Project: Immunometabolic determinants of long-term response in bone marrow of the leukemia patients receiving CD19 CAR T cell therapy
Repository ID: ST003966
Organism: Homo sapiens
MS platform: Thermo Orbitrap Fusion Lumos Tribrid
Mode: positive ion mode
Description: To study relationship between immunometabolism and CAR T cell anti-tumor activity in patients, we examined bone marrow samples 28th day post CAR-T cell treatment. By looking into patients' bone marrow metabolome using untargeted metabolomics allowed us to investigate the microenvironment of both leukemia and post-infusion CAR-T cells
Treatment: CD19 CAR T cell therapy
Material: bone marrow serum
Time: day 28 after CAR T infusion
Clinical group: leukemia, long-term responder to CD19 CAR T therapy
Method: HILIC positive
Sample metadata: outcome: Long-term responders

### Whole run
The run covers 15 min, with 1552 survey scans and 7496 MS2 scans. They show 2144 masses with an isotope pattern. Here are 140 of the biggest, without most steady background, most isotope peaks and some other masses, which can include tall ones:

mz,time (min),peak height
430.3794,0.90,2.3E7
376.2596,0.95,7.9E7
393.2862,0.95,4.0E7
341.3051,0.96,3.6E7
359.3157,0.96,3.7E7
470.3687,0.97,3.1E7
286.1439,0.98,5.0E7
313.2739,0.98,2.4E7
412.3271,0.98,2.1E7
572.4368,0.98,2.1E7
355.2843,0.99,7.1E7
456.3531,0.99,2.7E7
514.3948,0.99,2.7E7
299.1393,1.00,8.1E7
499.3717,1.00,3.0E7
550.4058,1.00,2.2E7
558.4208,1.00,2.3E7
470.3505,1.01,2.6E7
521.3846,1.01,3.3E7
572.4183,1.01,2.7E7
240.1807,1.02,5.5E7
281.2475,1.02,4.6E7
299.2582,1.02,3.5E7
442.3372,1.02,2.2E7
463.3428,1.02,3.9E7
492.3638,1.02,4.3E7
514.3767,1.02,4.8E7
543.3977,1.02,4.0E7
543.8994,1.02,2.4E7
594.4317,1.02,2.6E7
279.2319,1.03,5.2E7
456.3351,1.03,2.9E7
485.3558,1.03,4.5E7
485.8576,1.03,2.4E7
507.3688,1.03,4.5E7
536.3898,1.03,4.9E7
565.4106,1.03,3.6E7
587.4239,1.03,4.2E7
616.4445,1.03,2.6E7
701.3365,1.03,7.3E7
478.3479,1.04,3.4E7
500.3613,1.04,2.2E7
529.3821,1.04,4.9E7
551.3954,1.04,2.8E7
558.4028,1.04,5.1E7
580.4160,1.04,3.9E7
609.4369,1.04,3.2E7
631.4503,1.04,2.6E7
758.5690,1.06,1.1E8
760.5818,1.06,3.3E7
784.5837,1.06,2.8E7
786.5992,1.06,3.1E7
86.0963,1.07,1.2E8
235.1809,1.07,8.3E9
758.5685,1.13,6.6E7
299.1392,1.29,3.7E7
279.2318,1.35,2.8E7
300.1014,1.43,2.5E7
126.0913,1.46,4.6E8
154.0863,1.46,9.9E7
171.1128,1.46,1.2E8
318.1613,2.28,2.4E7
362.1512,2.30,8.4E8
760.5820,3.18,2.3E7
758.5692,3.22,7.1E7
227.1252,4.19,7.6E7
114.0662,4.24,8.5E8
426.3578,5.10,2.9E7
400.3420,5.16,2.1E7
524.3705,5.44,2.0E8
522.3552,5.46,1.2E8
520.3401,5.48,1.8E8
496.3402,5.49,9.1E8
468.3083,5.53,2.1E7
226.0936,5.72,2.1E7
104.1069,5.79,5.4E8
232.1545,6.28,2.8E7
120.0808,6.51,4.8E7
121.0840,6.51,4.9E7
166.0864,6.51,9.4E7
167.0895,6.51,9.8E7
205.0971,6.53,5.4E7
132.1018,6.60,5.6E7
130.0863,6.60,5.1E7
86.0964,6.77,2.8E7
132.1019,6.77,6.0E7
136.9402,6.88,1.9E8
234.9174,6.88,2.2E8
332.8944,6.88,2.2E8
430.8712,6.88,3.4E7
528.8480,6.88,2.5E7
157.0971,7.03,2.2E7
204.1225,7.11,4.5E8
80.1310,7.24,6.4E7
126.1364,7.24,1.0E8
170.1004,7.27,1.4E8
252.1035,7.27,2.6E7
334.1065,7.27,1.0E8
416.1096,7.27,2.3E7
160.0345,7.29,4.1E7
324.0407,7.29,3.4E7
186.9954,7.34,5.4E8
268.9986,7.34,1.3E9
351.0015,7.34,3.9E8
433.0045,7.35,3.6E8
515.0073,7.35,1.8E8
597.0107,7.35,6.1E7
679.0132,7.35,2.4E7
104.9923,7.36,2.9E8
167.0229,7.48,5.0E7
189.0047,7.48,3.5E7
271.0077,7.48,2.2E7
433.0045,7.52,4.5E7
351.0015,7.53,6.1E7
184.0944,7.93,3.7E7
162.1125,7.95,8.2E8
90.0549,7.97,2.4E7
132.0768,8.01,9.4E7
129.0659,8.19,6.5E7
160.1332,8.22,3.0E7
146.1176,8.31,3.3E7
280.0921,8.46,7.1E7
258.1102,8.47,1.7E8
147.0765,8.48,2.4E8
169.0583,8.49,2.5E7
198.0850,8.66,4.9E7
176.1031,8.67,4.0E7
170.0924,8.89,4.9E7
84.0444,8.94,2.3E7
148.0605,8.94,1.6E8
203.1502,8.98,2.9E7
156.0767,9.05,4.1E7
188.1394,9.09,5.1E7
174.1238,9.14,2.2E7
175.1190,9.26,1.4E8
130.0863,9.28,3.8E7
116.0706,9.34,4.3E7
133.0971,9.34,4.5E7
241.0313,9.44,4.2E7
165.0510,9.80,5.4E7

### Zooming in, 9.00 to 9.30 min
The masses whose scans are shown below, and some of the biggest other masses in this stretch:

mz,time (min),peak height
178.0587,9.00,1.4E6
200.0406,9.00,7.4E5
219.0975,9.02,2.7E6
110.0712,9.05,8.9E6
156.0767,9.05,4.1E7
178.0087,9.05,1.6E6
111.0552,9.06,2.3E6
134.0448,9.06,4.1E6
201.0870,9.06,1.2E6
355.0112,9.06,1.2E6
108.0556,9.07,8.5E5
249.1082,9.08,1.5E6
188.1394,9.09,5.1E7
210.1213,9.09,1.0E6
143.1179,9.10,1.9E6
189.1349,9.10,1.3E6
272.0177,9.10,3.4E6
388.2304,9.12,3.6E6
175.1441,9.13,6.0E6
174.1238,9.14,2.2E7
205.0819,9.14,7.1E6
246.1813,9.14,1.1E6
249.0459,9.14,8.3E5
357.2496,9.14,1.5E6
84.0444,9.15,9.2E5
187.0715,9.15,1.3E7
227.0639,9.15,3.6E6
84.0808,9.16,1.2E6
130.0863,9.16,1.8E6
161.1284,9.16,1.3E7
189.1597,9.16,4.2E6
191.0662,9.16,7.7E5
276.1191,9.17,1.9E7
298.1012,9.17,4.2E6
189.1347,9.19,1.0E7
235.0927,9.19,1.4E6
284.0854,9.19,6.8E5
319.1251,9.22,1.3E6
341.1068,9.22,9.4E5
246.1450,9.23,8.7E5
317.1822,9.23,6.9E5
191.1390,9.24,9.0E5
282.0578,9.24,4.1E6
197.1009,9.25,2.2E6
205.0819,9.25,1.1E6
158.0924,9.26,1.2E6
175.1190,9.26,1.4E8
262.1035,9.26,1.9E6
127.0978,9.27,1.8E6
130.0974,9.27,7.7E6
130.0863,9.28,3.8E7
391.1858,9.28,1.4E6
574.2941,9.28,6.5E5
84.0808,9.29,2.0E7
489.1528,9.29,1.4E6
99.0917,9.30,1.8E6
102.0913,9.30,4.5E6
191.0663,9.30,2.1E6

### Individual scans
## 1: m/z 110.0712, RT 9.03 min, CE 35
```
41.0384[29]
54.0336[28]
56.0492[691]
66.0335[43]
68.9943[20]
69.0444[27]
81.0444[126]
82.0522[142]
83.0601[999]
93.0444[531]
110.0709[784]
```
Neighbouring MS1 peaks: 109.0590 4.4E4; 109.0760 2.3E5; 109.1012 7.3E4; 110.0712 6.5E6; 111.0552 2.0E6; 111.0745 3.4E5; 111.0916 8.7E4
The ion is C5H8N3+. Possibly formed in the source.
Fragment ions: m/z 56.0492 C3H6N+; m/z 66.0335 C4H4N+; m/z 81.0444 C4H5N2+; m/z 83.0601 C4H7N2+; m/z 93.0444 C5H5N2+; m/z 110.0709 C5H8N3+ precursor

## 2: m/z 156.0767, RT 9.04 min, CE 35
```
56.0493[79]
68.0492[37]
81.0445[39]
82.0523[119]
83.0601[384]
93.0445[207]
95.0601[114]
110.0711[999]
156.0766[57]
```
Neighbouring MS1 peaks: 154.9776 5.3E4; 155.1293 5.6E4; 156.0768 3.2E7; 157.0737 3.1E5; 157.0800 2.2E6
Putatively histidine (C6H9N3O2, [M+H]+): C(N)(Cc1cnc[nH]1)C(=O)O.
Fragment ions: m/z 56.0493 C3H6N+; m/z 68.0492 C4H6N+; m/z 81.0445 C4H5N2+ (piece *Cc1cnc[nH]1); m/z 83.0601 C4H7N2+ (piece *Cc1cnc[nH]1); m/z 93.0445 C5H5N2+; m/z 95.0601 C5H7N2+; m/z 110.0711 C5H8N3+ histidine immonium; m/z 156.0766 C6H10N3O2+ precursor

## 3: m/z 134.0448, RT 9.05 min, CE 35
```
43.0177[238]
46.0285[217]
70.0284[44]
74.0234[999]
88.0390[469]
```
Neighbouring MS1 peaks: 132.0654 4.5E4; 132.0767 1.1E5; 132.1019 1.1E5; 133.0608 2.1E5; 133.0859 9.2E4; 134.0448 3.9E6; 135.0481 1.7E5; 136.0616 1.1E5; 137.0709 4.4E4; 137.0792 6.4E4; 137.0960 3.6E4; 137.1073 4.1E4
Aspartic acid, C4H7NO4, [M+H]+, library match (level 2). SMILES NC(CC(=O)O)C(=O)O.
Fragment ions: m/z 43.0177 C2H3O+; m/z 46.0285 CH4NO+; m/z 70.0284 C3H4NO+; m/z 74.0234 C2H4NO2+; m/z 88.0390 C3H6NO2+

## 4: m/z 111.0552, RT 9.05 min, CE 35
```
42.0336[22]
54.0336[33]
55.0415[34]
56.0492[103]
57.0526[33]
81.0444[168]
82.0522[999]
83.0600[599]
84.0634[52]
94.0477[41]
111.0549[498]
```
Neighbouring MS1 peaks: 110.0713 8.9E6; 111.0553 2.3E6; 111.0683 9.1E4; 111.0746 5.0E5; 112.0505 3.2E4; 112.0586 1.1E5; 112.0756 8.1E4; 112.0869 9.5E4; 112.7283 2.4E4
C5H7N2O+; most likely C5H6N2O as [M+H]+. No structure assigned. Class: Azoles.
Possible structures for C5H6N2O [M+H]+ (probability): Imidazole-4-acetaldehyde, O=CCc1c[nH]cn1 0.49; other 0.51
Fragment ions: m/z 56.0492 C3H6N+; m/z 81.0444 C4H5N2+; m/z 83.0600 C4H7N2+; m/z 111.0549 C5H7N2O+ precursor

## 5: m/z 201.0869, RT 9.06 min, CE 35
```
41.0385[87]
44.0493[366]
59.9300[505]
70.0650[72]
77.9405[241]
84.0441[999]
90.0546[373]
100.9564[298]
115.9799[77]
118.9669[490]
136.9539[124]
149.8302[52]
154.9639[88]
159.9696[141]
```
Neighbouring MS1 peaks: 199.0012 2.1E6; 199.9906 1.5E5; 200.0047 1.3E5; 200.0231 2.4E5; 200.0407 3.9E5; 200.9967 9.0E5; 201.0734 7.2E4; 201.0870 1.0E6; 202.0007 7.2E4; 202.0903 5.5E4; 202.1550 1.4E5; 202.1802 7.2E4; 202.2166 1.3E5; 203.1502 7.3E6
Ion formula probably C8H13N2O4+. Much of the strong signal is not assigned to this ion.

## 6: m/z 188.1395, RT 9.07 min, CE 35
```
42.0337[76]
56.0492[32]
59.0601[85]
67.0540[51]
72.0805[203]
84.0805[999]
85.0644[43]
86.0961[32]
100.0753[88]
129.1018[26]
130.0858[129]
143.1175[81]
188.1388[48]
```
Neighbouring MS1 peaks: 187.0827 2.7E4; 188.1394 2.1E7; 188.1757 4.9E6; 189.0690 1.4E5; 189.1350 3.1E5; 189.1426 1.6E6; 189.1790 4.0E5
Tentative: NIL (C8H17N3O2, [M+H]+), CC(N)=NCCCCC(N)C(=O)O, or a close isomer.
Fragment ions: m/z 42.0337 C2H4N+; m/z 59.0601 C2H7N2+; m/z 67.0540 C5H7+; m/z 84.0805 C5H10N+; m/z 85.0644 C5H9O+; m/z 86.0961 C5H12N+; m/z 130.0858 C6H12NO2+; m/z 143.1175 C7H15N2O+; m/z 188.1388 C8H18N3O2+ precursor

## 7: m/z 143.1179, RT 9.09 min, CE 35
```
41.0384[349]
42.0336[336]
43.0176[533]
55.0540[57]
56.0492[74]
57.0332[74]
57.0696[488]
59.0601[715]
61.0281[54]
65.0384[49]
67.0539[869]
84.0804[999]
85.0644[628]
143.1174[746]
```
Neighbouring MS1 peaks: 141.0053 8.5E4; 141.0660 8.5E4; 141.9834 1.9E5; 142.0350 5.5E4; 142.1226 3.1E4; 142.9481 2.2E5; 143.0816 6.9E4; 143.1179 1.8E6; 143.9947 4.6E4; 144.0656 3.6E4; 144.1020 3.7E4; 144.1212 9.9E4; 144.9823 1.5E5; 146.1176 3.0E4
The ion is C7H15N2O+.
Fragment ions: m/z 41.0384 C3H5+; m/z 42.0336 C2H4N+; m/z 43.0176 C2H3O+; m/z 55.0540 C4H7+; m/z 56.0492 C3H6N+; m/z 57.0332 C3H5O+; m/z 57.0696 C4H9+; m/z 59.0601 C2H7N2+; m/z 65.0384 C5H5+; m/z 67.0539 C5H7+; m/z 84.0804 C5H10N+; m/z 85.0644 C5H9O+; m/z 143.1174 C7H15N2O+ precursor

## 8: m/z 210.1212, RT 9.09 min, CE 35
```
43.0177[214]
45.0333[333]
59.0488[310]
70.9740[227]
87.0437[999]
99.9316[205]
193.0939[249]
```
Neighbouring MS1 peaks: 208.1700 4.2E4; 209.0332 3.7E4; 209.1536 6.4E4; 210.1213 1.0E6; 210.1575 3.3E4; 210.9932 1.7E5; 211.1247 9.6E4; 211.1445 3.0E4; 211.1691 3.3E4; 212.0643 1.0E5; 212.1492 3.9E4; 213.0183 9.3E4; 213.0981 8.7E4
Appears at about the same time as scan 6, and the two masses fit one molecule, C8H17N3O2, as [M+H]+ there and [M+Na]+ here. Without that clue: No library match. No formula scored well. Neutral losses: NH3 to 193.0939. Small ions: 87.0437 C4H7O2+, 59.0488 C3H7O+, 45.0333 C2H5O+, 43.0177 C2H3O+.

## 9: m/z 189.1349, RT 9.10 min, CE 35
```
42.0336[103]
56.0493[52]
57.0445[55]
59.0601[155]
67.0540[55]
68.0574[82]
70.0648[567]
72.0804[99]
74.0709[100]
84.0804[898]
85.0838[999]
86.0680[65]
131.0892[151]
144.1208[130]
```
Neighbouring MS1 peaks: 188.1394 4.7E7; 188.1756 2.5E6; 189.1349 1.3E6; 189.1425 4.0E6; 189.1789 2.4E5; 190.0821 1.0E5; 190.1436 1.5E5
The ion is C7H17N4O2+. The spectrum may be mixed.
Fragment ions: m/z 42.0336 C2H4N+; m/z 56.0493 C3H6N+; m/z 57.0445 C2H5N2+; m/z 59.0601 C2H7N2+; m/z 67.0540 C5H7+; m/z 70.0648 C4H8N+; m/z 72.0804 C4H10N+; m/z 84.0804 C5H10N+

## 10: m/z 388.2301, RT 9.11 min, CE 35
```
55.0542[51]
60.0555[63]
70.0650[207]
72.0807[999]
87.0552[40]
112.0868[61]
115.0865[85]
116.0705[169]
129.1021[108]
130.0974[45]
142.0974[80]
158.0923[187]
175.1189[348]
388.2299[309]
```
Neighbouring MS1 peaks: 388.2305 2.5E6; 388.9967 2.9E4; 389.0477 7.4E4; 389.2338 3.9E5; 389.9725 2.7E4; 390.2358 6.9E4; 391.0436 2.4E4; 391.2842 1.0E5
C15H30N7O5+; most likely C15H29N7O5 as [M+H]+. No structure assigned.
Fragment ions: m/z 55.0542 C4H7+; m/z 70.0650 C4H8N+; m/z 72.0807 C4H10N+; m/z 112.0868 C5H10N3+; m/z 115.0865 C5H11N2O+; m/z 116.0705 C5H10NO2+; m/z 129.1021 C6H13N2O+; m/z 130.0974 C5H12N3O+; m/z 142.0974 C6H12N3O+; m/z 158.0923 C6H12N3O2+; m/z 175.1189 C6H15N4O2+; m/z 388.2299 C15H30N7O5+ precursor

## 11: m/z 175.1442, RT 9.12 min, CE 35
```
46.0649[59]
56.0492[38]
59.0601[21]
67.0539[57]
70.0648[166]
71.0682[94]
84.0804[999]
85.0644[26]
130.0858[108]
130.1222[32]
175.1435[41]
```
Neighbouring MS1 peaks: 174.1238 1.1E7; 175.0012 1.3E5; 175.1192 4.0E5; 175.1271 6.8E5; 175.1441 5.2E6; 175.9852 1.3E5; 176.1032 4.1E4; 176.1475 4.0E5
C8H18N2O2, seen as [M+H]+. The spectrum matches N6,N6-Dimethyllysine, CN(C)CCCCC(N)C(=O)O (MSI level 2).
Fragment ions: m/z 46.0649 C2H8N+; m/z 56.0492 C3H6N+; m/z 67.0539 C5H7+; m/z 84.0804 C5H10N+; m/z 85.0644 C5H9O+; m/z 130.0858 C6H12NO2+; m/z 130.1222 C7H16NO+; m/z 175.1435 C8H19N2O2+ precursor

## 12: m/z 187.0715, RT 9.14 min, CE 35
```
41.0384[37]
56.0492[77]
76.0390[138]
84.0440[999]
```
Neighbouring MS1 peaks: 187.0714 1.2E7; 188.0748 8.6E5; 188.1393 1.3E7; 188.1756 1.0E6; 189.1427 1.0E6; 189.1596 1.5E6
The ion is C7H11N2O4+.
Possible structures (probability): NC(CCC(=O)O)C(=O)NCC(=O)O as [M+H-H2O]+ 0.12; Pyroglutamylglycine, O=C(O)CNC(=O)C1CCC(O)=N1 as [M+H]+ 0.08; other 0.80
Fragment ions: m/z 56.0492 C3H6N+; m/z 76.0390 C2H6NO2+; m/z 84.0440 C4H6NO+

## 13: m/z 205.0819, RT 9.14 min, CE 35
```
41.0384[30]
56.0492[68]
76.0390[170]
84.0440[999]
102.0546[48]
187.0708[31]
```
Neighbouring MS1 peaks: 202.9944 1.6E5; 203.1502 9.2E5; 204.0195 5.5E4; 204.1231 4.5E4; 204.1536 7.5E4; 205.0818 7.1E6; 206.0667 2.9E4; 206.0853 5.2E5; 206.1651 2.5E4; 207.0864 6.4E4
[M+H]+ of Glutamylglycine (C7H12N2O5); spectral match. NC(CCC(=O)NCC(=O)O)C(=O)O.
Fragment ions: m/z 41.0384 C3H5+; m/z 56.0492 C3H6N+; m/z 76.0390 C2H6NO2+; m/z 84.0440 C4H6NO+; m/z 102.0546 C4H8NO2+ (piece *CCC(N)C(=O)O)

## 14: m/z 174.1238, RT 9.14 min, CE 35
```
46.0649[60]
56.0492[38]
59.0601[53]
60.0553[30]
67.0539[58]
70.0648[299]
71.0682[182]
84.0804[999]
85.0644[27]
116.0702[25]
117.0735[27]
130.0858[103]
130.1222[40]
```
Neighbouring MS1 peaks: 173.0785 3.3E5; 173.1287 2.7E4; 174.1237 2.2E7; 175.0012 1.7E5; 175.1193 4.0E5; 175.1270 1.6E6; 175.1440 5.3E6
C7H16N3O2+; most likely C7H15N3O2 as [M+H]+. No structure assigned.
Possible structures for C7H15N3O2 [M+H]+ (probability): Indospicine, N=C(N)CCCCC(N)C(=O)O 0.08; NIO, CC(=N)NCCCC(N)C(=O)O 0.05; other 0.87
Fragment ions: m/z 46.0649 C2H8N+; m/z 59.0601 C2H7N2+; m/z 67.0539 C5H7+; m/z 70.0648 C4H8N+; m/z 84.0804 C5H10N+; m/z 130.0858 C6H12NO2+

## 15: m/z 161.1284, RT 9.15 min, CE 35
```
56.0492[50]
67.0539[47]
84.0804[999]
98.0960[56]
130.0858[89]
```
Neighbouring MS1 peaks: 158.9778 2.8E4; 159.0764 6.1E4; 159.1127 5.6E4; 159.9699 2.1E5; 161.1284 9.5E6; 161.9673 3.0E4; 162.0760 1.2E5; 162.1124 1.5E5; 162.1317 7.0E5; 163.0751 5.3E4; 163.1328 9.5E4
Level 2: N-Methyllysine | C7H16N2O2 | [M+H]+ | O=C(O)C(N)CCCCNC.
Fragment ions: m/z 56.0492 C3H6N+; m/z 67.0539 C5H7+; m/z 84.0804 C5H10N+; m/z 98.0960 C6H12N+; m/z 130.0858 C6H12NO2+

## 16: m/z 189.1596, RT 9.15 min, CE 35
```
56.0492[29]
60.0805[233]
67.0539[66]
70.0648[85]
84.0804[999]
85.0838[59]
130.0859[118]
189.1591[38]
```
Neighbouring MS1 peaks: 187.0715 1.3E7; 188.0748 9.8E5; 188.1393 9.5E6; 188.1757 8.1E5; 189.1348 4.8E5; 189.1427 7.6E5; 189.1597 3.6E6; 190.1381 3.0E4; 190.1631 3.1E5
Level 2: Nepsilon,nepsilon,nepsilon-trimethyllysine | C9H20N2O2 | [M+H]+ | C[N+](C)(C)CCCCC(N)C(=O)[O-].
Fragment ions: m/z 56.0492 C3H6N+; m/z 60.0805 C3H10N+ protonated trimethylamine; m/z 67.0539 C5H7+; m/z 84.0804 C5H10N+; m/z 130.0859 C6H12NO2+; m/z 189.1591 C9H21N2O2+ precursor

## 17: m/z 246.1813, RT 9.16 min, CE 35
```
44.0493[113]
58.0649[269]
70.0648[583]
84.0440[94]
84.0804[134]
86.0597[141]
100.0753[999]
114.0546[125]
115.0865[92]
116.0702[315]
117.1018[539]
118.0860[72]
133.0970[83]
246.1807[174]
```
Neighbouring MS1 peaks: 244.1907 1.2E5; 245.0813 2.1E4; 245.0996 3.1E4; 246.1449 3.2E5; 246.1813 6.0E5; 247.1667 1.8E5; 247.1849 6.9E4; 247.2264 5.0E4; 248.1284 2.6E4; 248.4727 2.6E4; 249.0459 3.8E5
The ion is C11H24N3O3+.
Fragment ions: m/z 44.0493 C2H6N+; m/z 58.0649 C3H8N+; m/z 70.0648 C4H8N+; m/z 84.0440 C4H6NO+; m/z 84.0804 C5H10N+; m/z 86.0597 C4H8NO+; m/z 100.0753 C5H10NO+; m/z 114.0546 C5H8NO2+; m/z 115.0865 C5H11N2O+; m/z 116.0702 C5H10NO2+; m/z 117.1018 C5H13N2O+; m/z 118.0860 C5H12NO2+; m/z 133.0970 C5H13N2O2+; m/z 246.1807 C11H24N3O3+ precursor

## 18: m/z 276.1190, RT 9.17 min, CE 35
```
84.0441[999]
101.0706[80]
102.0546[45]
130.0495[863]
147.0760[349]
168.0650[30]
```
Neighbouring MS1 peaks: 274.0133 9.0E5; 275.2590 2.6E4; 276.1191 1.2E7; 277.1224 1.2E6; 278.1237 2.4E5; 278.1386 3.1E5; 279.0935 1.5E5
The ion is C10H18N3O6+.
Fragment ions: m/z 84.0441 C4H6NO+; m/z 101.0706 C4H9N2O+; m/z 102.0546 C4H8NO2+; m/z 130.0495 C5H8NO3+; m/z 147.0760 C5H11N2O3+

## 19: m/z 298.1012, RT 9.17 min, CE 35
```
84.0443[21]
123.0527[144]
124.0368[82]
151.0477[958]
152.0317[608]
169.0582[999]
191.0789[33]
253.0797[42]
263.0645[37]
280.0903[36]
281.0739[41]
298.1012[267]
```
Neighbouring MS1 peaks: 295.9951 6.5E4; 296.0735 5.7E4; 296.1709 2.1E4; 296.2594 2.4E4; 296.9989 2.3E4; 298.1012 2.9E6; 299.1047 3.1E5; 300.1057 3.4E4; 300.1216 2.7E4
Likely gamma-Glutamylglutamine, NC(=O)CCC(NC(=O)CCC(N)C(=O)O)C(=O)O (C10H17N3O6, [M+Na]+).
Possible structures for C10H17N3O6 [M+Na]+ (probability): gamma-Glutamylglutamine, NC(=O)CCC(NC(=O)CCC(N)C(=O)O)C(=O)O 0.85; other 0.15
Fragment ions: m/z 123.0527 C4H8N2NaO+; m/z 124.0368 C4H7NNaO2+; m/z 151.0477 C5H8N2NaO2+; m/z 152.0317 C5H7NNaO3+; m/z 169.0582 C5H10N2NaO3+; m/z 281.0739 C10H14N2NaO6+; m/z 298.1012 C10H17N3NaO6+ precursor

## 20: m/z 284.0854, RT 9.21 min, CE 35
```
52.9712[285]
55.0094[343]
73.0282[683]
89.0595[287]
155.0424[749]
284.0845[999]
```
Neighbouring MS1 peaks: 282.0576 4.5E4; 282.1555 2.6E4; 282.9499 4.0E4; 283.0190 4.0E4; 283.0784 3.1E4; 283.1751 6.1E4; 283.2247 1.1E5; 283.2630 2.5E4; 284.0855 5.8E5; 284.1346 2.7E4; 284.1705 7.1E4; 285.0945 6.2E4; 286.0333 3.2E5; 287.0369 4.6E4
C9H15N3NaO6+; most likely C9H15N3O6 as [M+Na]+. No structure assigned. This ion alone may not settle the call.
Fragment ions: m/z 73.0282 C3H5O2+; m/z 89.0595 C4H9O2+; m/z 155.0424 C4H8N2NaO3+; m/z 284.0845 C9H15N3NaO6+ precursor

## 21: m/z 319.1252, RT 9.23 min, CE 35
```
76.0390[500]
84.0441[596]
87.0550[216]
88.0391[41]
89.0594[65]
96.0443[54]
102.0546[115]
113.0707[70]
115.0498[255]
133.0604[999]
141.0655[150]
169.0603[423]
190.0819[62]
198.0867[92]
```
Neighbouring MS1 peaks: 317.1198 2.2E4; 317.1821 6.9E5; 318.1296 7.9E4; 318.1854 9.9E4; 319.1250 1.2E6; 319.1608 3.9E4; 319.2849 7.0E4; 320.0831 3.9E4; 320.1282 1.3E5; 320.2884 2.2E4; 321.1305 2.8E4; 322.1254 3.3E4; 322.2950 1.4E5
C11H19N4O7+; most likely C11H18N4O7 as [M+H]+. No structure assigned. Class: Polypeptides.
Possible structures for C11H18N4O7 [M+H]+ (probability): NC(CCC(=O)O)C(=O)NCC(=O)NCC(=O)NCC(=O)O (in silico) 0.21; other 0.79
Fragment ions: m/z 76.0390 C2H6NO2+; m/z 84.0441 C4H6NO+; m/z 87.0550 C3H7N2O+; m/z 88.0391 C3H6NO2+; m/z 96.0443 C5H6NO+; m/z 102.0546 C4H8NO2+; m/z 113.0707 C5H9N2O+; m/z 115.0498 C4H7N2O2+; m/z 133.0604 C4H9N2O3+; m/z 141.0655 C6H9N2O2+; m/z 169.0603 C7H9N2O3+; m/z 190.0819 C6H12N3O4+; m/z 198.0867 C8H12N3O3+

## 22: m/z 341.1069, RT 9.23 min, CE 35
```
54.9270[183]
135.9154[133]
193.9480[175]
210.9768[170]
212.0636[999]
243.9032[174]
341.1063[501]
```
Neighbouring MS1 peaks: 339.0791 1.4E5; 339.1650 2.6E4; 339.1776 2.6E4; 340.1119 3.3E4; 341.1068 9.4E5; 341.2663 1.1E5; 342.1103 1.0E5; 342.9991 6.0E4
Comes out with scan 21, and the two masses fit one molecule, C11H18N4O7, as [M+H]+ there and [M+Na]+ here. So this ion is probably C11H18N4NaO7+.
Fragment ions: m/z 212.0636 C6H11N3NaO4+; m/z 341.1063 C11H18N4NaO7+ precursor

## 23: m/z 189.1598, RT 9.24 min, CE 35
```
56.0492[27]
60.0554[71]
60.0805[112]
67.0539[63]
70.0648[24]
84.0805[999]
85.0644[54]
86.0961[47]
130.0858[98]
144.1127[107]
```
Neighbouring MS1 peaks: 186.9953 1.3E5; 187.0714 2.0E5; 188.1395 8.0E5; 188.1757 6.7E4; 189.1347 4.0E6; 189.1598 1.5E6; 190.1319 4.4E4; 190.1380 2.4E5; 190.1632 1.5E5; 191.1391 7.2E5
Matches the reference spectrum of Nepsilon,nepsilon,nepsilon-trimethyllysine. Formula C9H20N2O2, ion [M+H]+, structure C[N+](C)(C)CCCCC(N)C(=O)[O-]. A positional isomer or stereoisomer could give the same spectrum.
Fragment ions: m/z 56.0492 C3H6N+; m/z 60.0805 C3H10N+ protonated trimethylamine; m/z 67.0539 C5H7+; m/z 84.0805 C5H10N+; m/z 85.0644 C5H9O+; m/z 86.0961 C5H12N+; m/z 130.0858 C6H12NO2+

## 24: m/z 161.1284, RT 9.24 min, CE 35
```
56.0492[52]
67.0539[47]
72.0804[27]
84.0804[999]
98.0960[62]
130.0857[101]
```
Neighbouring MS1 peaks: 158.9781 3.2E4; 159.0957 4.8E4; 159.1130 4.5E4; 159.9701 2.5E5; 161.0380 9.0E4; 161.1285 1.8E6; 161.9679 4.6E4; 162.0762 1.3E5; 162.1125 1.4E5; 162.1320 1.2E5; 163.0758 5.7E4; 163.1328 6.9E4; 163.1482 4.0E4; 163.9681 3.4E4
C7H16N2O2, seen as [M+H]+. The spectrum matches N-Methyllysine, CNCCCCC(N)C(=O)O (MSI level 2).
Fragment ions: m/z 56.0492 C3H6N+; m/z 67.0539 C5H7+; m/z 84.0804 C5H10N+; m/z 98.0960 C6H12N+; m/z 130.0857 C6H12NO2+

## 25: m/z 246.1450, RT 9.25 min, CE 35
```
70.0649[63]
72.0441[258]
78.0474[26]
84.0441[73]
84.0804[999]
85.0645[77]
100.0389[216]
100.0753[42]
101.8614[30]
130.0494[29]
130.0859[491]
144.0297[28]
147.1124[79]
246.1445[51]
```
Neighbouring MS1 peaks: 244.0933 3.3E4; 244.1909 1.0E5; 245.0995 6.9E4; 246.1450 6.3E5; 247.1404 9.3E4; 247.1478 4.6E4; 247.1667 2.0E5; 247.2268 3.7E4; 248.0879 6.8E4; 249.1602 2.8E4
C10H20N3O4+; most likely C10H19N3O4 as [M+H]+. No structure assigned. Class: Carboxylic acids and derivatives.
Fragment ions: m/z 70.0649 C4H8N+; m/z 72.0441 C3H6NO+; m/z 84.0441 C4H6NO+; m/z 84.0804 C5H10N+; m/z 85.0645 C5H9O+; m/z 100.0389 C4H6NO2+; m/z 100.0753 C5H10NO+; m/z 130.0859 C6H12NO2+; m/z 147.1124 C6H15N2O2+; m/z 246.1445 C10H20N3O4+ precursor

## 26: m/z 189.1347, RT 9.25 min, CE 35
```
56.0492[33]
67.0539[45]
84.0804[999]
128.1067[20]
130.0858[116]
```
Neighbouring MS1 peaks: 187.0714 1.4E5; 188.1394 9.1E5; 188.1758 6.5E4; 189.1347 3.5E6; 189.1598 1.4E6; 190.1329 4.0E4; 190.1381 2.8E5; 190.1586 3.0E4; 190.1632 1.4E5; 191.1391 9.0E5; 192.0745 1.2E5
Level 3: C7H16N4O2 | [M+H]+ | Homoarginine or isomer | N=C(N)NCCCCC(N)C(=O)O.
Fragment ions: m/z 56.0492 C3H6N+; m/z 67.0539 C5H7+; m/z 84.0804 C5H10N+

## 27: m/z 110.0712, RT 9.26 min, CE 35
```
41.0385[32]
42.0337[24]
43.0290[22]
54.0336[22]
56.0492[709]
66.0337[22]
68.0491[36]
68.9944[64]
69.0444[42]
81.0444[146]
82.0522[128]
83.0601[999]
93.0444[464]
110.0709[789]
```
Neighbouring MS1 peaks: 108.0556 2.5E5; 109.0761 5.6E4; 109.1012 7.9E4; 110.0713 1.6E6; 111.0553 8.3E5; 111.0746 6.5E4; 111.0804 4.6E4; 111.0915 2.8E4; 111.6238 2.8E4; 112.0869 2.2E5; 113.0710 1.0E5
This mass peaks at the same time as that of scan 2, whose fragments include this mass, so it may be a piece broken off in the ion source. Without that clue: The ion is C5H8N3+. Possibly formed in the source.
Fragment ions: m/z 56.0492 C3H6N+; m/z 69.0444 C3H5N2+; m/z 81.0444 C4H5N2+; m/z 83.0601 C4H7N2+; m/z 93.0444 C5H5N2+; m/z 110.0709 C5H8N3+ precursor

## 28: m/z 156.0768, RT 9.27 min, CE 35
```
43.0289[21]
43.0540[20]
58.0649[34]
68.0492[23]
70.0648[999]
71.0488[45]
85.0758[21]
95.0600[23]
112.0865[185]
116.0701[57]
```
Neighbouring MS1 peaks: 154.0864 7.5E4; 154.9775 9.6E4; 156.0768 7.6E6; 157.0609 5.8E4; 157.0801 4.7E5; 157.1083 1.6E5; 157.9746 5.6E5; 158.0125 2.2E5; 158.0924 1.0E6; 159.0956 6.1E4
The ion is C6H10N3O2+.
Fragment ions: m/z 70.0648 C4H8N+; m/z 71.0488 C4H7O+; m/z 112.0865 C5H10N3+; m/z 116.0701 C5H10NO2+

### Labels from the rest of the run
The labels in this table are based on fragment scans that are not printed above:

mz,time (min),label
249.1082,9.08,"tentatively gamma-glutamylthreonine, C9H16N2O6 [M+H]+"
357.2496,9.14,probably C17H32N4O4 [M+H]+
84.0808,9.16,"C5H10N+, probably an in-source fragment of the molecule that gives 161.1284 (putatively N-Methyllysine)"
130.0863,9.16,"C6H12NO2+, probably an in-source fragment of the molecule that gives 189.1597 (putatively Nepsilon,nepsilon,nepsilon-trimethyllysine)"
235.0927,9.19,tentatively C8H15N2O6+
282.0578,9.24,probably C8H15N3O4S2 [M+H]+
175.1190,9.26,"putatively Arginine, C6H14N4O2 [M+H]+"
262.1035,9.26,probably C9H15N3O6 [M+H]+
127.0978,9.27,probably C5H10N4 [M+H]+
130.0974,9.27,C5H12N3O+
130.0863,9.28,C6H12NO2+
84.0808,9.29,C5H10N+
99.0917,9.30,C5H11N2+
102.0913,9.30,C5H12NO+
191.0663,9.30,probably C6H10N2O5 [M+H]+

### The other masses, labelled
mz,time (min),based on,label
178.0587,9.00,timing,probably [M+Na]+ of the molecule that gives 156.0767 (putatively histidine)
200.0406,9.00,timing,probably [M+2Na-H]+ of the molecule that gives 156.0767 (putatively histidine)
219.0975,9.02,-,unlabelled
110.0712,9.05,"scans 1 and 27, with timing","C5H8N3+, probably an in-source fragment of the molecule that gives 156.0767 (putatively histidine)"
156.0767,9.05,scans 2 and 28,"putatively histidine, C6H9N3O2 [M+H]+"
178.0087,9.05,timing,probably [M+2Na-H]+ of the molecule that gives 134.0448 (putatively Aspartic acid)
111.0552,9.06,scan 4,probably C5H6N2O [M+H]+
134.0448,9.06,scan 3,"putatively Aspartic acid, C4H7NO4 [M+H]+"
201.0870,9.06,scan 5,tentatively C8H13N2O4+ (the spectrum may be mixed)
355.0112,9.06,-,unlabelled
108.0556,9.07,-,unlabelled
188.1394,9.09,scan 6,"tentatively NIL or an isomer, C8H17N3O2 [M+H]+"
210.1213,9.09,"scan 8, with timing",probably [M+Na]+ of the molecule that gives 188.1394 (tentatively NIL or an isomer)
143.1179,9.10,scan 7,C7H15N2O+
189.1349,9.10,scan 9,C7H17N4O2+ (the spectrum may be mixed)
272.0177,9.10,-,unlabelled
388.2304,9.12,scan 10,probably C15H29N7O5 [M+H]+
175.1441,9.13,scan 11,"putatively N6,N6-Dimethyllysine, C8H18N2O2 [M+H]+"
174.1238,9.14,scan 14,probably C7H15N3O2 [M+H]+
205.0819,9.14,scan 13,"putatively Glutamylglycine, C7H12N2O5 [M+H]+"
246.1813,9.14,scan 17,C11H24N3O3+
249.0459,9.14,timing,probably [M+2Na-H]+ of the molecule that gives 205.0819 (putatively Glutamylglycine)
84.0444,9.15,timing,probably an in-source fragment of the molecule that gives 205.0819 (putatively Glutamylglycine)
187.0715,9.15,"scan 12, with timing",probably [M+H-H2O]+ of the molecule that gives 205.0819 (putatively Glutamylglycine)
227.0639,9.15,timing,probably [M+Na]+ of the molecule that gives 205.0819 (putatively Glutamylglycine)
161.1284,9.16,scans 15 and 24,"putatively N-Methyllysine, C7H16N2O2 [M+H]+"
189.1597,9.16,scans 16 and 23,"putatively Nepsilon,nepsilon,nepsilon-trimethyllysine, C9H20N2O2 [M+H]+"
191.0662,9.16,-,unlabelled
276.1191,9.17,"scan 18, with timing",probably [M+H]+ of the molecule that gives 298.1012 (likely gamma-Glutamylglutamine)
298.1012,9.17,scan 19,"likely gamma-Glutamylglutamine, C10H17N3O6 [M+Na]+"
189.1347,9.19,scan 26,"tentatively Homoarginine or an isomer, C7H16N4O2 [M+H]+"
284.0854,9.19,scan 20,probably C9H15N3O6 [M+Na]+
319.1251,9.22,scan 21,probably C11H18N4O7 [M+H]+
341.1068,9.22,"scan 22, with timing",probably [M+Na]+ of the molecule that gives 319.1251 (C11H18N4O7)
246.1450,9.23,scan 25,probably C10H19N3O4 [M+H]+
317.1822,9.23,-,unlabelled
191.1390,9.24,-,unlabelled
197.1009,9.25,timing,probably [M+Na]+ of the molecule that gives 175.1190 (putatively Arginine)
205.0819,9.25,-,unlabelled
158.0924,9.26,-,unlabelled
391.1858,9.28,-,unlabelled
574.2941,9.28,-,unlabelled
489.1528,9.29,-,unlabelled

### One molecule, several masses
- At 9.05 min, 4 masses probably come from one molecule, putatively histidine (C6H9N3O2): 156.0767 [M+H]+, 178.0587 [M+Na]+, 200.0406 [M+2Na-H]+ and 110.0712 fragment.
- At 9.06 min, 2 masses probably come from one molecule, putatively Aspartic acid (C4H7NO4): 134.0448 [M+H]+ and 178.0087 [M+2Na-H]+.
- At 9.09 min, 2 masses probably come from one molecule, tentatively NIL or an isomer (C8H17N3O2): 188.1394 [M+H]+ and 210.1213 [M+Na]+.
- At 9.14 min, 5 masses probably come from one molecule, putatively Glutamylglycine (C7H12N2O5): 205.0819 [M+H]+, 227.0639 [M+Na]+, 187.0715 [M+H-H2O]+, 249.0459 [M+2Na-H]+ and 84.0444 fragment.
- At 9.16 min, 2 masses probably come from one molecule, putatively N-Methyllysine (C7H16N2O2): 161.1284 [M+H]+ and 84.0808 fragment.
- At 9.16 min, 2 masses probably come from one molecule, putatively Nepsilon,nepsilon,nepsilon-trimethyllysine (C9H20N2O2): 189.1597 [M+H]+ and 130.0863 fragment.
- At 9.17 min, 2 masses probably come from one molecule, likely gamma-Glutamylglutamine (C10H17N3O6): 298.1012 [M+Na]+ and 276.1191 [M+H]+.
- At 9.22 min, 2 masses probably come from one molecule, C11H18N4O7: 319.1251 [M+H]+ and 341.1068 [M+Na]+.
- At 9.26 min, 2 masses probably come from one molecule, putatively Arginine (C6H14N4O2): 175.1190 [M+H]+ and 197.1009 [M+Na]+.